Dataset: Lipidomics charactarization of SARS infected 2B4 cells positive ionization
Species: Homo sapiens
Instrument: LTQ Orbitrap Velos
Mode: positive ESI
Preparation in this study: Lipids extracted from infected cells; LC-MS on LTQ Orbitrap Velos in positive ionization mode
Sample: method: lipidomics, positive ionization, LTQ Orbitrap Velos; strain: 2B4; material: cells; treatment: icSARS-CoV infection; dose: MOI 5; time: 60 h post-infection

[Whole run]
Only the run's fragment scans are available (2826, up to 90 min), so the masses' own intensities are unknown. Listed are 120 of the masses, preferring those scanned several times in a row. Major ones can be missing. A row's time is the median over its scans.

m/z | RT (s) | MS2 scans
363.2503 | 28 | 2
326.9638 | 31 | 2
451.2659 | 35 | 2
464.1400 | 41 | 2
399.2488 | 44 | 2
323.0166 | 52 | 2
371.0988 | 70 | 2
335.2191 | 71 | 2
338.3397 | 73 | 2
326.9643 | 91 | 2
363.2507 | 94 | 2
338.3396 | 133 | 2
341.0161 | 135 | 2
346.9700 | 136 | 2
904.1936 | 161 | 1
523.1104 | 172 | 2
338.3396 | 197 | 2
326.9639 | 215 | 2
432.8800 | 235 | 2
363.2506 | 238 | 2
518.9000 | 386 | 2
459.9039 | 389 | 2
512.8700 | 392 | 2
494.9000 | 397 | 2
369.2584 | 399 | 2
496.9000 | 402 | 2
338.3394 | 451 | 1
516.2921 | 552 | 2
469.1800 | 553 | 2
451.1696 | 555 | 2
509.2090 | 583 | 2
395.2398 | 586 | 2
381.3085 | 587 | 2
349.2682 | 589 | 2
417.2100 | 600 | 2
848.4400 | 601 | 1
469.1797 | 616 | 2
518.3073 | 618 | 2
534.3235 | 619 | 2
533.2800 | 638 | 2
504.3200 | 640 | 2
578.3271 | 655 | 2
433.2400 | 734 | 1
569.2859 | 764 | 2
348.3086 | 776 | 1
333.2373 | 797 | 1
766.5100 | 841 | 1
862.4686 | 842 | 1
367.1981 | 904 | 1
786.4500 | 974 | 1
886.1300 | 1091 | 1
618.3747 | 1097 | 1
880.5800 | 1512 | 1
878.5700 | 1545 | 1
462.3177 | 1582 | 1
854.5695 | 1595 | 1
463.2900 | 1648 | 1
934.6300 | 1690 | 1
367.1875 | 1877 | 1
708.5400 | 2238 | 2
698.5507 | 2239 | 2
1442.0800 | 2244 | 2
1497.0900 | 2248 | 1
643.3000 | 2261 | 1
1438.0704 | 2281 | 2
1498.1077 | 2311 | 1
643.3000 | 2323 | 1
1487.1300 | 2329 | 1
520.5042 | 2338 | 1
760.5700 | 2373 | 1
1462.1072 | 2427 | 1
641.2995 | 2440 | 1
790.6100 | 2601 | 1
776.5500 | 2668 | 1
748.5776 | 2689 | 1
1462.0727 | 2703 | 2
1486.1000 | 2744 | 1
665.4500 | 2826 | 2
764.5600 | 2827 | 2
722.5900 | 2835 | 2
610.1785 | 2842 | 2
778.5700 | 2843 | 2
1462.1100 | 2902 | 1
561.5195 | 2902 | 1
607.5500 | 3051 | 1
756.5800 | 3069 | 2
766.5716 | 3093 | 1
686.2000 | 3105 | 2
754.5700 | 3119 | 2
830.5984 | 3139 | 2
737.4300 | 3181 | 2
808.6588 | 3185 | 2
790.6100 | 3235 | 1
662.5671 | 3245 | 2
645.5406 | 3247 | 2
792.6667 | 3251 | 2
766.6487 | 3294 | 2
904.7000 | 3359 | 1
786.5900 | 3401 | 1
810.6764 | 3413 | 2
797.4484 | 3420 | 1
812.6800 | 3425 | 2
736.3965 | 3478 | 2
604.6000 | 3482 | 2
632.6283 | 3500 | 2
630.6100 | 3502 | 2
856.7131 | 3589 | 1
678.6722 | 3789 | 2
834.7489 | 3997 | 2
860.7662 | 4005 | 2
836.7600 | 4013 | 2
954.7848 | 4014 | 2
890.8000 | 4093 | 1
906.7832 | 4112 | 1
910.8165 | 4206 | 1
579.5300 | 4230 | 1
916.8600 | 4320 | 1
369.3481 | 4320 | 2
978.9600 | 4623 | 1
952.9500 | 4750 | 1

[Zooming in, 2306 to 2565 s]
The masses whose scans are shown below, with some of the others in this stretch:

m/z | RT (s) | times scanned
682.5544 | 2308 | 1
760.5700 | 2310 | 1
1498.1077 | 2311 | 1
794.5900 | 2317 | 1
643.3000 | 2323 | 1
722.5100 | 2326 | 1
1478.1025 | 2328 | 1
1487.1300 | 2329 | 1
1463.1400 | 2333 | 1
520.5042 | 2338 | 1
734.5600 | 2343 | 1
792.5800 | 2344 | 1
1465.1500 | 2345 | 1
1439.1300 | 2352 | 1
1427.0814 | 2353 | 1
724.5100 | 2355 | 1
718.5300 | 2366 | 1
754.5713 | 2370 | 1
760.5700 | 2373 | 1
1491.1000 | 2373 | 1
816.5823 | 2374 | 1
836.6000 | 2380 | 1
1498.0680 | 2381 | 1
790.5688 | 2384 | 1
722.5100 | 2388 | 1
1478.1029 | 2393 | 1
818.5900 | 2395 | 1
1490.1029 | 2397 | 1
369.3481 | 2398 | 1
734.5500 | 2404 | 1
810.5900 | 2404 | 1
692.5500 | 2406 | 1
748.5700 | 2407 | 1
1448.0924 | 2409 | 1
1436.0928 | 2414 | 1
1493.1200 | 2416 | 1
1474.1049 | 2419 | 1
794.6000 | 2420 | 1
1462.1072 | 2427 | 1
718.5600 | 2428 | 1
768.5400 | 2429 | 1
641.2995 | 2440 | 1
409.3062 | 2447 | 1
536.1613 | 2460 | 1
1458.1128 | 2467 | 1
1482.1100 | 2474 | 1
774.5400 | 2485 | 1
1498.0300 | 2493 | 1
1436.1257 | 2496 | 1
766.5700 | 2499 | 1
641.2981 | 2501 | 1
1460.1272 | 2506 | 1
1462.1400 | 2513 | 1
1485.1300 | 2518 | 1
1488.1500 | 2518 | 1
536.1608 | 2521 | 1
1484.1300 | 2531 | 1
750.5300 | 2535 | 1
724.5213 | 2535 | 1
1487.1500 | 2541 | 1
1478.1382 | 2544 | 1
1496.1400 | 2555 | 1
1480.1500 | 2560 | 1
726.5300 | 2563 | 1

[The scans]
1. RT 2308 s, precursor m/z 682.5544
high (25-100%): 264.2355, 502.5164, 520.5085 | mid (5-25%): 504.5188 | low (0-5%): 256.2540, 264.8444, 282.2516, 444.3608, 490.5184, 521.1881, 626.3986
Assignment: Reads as inorganic or metal-containing ion.

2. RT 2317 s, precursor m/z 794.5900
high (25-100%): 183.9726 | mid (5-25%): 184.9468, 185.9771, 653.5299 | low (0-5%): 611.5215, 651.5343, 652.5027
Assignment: Best ion formula, uncertain: C46H83NO7P+. The selected precursor is its M+2 isotope peak.

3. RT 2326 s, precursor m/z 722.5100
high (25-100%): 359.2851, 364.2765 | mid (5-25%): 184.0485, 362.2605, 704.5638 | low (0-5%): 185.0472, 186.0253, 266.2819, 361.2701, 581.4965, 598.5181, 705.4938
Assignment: A weak lead: PE 36:4, C41H74NO8P, [M+H-H2O]+.
Peak formulas, by exact mass: 361.2701 C23H37O3+ | 598.5181 C39H68NO3+

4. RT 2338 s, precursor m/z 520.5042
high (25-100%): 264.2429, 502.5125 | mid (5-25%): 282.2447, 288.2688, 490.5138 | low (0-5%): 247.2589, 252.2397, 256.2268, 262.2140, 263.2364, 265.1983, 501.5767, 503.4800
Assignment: Best ion formula, uncertain: C34H66NO2+. A better scan would help confirm this.

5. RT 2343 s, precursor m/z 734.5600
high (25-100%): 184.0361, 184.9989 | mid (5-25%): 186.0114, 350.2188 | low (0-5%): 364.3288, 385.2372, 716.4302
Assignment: Candidate ion formulas, none certain: C40H81NO8P+ 0.18.

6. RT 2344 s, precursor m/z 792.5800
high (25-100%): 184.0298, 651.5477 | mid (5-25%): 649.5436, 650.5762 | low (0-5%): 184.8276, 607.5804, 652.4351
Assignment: Best ion formula, uncertain: C46H83NO7P+. A better scan would help confirm this.

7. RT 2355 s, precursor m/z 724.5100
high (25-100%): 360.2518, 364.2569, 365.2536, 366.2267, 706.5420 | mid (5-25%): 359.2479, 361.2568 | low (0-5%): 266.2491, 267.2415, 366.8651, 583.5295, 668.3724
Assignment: Candidate ion formulas, none certain: C44H70NO7+ 0.08.

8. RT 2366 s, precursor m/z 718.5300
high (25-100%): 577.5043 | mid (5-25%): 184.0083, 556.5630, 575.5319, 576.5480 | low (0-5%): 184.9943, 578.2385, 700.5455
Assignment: Candidate ion formulas, none certain: C39H77NO8P+ 0.26.

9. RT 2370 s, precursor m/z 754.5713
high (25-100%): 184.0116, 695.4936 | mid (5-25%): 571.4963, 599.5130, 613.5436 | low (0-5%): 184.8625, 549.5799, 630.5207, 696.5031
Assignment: Neutral losses: C3H9N to 695.4936. Candidate ion formulas, none certain: C43H81NO7P+ 0.18.

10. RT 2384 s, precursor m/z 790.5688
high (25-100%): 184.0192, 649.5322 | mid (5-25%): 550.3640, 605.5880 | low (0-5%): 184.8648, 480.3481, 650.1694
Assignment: Best ion formula, uncertain: C46H81NO7P+. A better scan would help confirm this. Some main peaks are unassigned, so the spectrum may be mixed.

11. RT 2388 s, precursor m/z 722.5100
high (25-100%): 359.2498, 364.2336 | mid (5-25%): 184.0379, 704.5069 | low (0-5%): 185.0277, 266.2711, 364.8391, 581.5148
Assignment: Best ion formula, uncertain: C41H73NO7P+. A better scan would help confirm this.

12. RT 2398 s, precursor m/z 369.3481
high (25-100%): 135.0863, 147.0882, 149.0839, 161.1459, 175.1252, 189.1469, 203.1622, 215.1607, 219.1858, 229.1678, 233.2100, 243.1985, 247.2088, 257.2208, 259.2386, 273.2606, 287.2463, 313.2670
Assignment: Best ion formula, uncertain: C27H45+. A better scan would help confirm this. Some main peaks are unassigned, so the spectrum may be mixed.

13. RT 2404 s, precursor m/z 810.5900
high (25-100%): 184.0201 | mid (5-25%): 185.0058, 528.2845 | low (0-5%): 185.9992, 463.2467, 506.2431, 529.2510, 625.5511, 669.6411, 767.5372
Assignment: Best ion formula, uncertain: C46H85NO8P+. A better scan would help confirm this.

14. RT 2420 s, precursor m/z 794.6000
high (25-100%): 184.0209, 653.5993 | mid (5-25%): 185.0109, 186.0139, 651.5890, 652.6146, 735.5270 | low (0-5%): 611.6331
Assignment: Best ion formula, uncertain: C46H85NO7P+. A better scan would help confirm this.
Peak formulas, by exact mass: 735.5270 C43H76O7P+ (loss of C3H9N)

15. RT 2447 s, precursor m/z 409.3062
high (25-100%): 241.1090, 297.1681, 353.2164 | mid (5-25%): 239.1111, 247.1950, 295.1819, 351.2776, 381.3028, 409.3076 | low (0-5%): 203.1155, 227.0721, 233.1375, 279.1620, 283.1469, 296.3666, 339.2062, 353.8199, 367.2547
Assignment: Best ion formula, uncertain: C28H41O2+. A better scan would help confirm this. Some main peaks are unassigned, so the spectrum may be mixed.

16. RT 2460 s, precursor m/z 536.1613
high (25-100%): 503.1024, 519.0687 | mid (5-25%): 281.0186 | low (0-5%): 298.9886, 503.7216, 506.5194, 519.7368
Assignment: Reads as siloxane background ion. A better scan would help confirm this.

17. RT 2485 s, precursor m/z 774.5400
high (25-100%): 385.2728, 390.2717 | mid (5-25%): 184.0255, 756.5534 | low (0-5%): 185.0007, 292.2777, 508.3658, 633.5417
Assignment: Best ion formula, uncertain: C45H77NO7P+.
Peak formulas, by exact mass: 390.2717 C20H41NO4P+

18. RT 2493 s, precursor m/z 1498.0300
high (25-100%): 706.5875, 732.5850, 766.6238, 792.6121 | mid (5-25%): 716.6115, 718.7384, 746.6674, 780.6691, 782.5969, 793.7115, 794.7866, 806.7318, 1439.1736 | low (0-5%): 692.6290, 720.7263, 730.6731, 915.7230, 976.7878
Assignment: Best ion formula, uncertain: C83H152NO17P2+. The selected precursor is its M+1 isotope peak.

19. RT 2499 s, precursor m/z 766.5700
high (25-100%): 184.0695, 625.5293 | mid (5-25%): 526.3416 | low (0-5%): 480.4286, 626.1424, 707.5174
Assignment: Best ion formula, uncertain: C44H81NO7P+.

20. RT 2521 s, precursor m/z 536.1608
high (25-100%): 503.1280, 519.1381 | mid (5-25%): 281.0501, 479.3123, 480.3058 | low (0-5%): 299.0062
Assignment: Reads as siloxane background ion. A better scan would help confirm this.

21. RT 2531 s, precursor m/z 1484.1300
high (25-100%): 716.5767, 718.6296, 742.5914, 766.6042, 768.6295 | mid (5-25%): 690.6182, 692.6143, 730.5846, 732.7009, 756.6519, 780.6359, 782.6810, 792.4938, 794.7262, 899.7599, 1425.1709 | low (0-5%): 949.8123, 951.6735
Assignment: Best ion formula, uncertain: C84H161N2O14P2+. Another ion of the same compound would help confirm this. Some main peaks are unassigned, so the spectrum may be mixed.

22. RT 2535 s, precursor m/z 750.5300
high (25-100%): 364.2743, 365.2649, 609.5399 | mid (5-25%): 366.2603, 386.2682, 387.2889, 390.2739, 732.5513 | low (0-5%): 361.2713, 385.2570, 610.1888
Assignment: Candidate ion formulas, none certain: C39H76NO12+ 0.11.

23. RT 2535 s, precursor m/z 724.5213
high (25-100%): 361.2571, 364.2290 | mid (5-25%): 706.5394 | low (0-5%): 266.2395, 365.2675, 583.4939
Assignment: Best ion formula, uncertain: C41H75NO7P+. A better scan would help confirm this.

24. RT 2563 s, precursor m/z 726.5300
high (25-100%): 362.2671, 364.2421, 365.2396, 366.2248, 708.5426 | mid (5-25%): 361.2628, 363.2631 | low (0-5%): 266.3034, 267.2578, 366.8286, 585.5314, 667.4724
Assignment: Best ion formula, uncertain: C41H75NO7P+. The selected precursor is its M+2 isotope peak.

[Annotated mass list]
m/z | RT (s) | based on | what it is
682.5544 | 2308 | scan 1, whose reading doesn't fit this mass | no label
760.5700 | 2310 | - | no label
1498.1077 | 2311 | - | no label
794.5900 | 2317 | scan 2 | perhaps an isotope peak of C46H83NO7P+
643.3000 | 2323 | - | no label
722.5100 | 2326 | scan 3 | tentatively PE 36:4, C41H74NO8P [M+H-H2O]+
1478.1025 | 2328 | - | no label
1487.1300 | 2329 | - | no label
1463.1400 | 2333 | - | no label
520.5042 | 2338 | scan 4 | tentatively C34H66NO2+
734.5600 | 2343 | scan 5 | no label
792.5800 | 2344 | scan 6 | tentatively C46H83NO7P+
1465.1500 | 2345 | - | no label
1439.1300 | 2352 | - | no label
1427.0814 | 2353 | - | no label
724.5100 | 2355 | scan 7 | no label
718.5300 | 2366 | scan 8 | no label
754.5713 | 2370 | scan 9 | no label
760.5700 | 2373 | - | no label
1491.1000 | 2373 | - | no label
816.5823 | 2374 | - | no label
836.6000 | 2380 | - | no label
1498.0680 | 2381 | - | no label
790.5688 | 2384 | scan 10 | tentatively C46H81NO7P+ (the spectrum may be mixed)
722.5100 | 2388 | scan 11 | tentatively C41H73NO7P+
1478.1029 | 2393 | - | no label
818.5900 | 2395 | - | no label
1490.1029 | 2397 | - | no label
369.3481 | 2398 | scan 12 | tentatively C27H45+ (the spectrum may be mixed)
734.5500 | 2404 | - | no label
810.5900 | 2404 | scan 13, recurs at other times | tentatively C46H85NO8P+ (perhaps background, or a peak's tail)
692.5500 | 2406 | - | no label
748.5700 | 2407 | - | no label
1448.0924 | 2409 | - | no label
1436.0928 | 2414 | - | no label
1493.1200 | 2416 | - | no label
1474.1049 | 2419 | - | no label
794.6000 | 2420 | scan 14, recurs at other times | tentatively C46H85NO7P+ (perhaps background, or a peak's tail)
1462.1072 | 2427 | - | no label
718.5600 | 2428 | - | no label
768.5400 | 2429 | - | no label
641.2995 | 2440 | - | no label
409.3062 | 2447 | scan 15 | tentatively C28H41O2+ (the spectrum may be mixed)
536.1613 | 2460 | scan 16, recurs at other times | probably a siloxane background ion (perhaps background, or a peak's tail)
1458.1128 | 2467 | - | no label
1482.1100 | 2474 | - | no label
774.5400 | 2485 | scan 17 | tentatively C45H77NO7P+
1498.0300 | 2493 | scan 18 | perhaps an isotope peak of C83H152NO17P2+
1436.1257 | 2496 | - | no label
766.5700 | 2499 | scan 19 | tentatively C44H81NO7P+
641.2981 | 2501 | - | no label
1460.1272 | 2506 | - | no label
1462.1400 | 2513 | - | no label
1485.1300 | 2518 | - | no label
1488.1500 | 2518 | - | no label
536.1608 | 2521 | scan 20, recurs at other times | probably a siloxane background ion (perhaps background, or a peak's tail)
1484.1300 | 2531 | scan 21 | tentatively C84H161N2O14P2+ (the spectrum may be mixed)
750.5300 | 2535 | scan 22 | no label
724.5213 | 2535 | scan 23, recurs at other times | tentatively C41H75NO7P+ (perhaps background, or a peak's tail)
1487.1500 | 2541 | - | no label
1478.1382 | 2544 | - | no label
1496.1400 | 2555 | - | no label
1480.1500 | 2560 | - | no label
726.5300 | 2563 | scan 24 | perhaps an isotope peak of C41H75NO7P+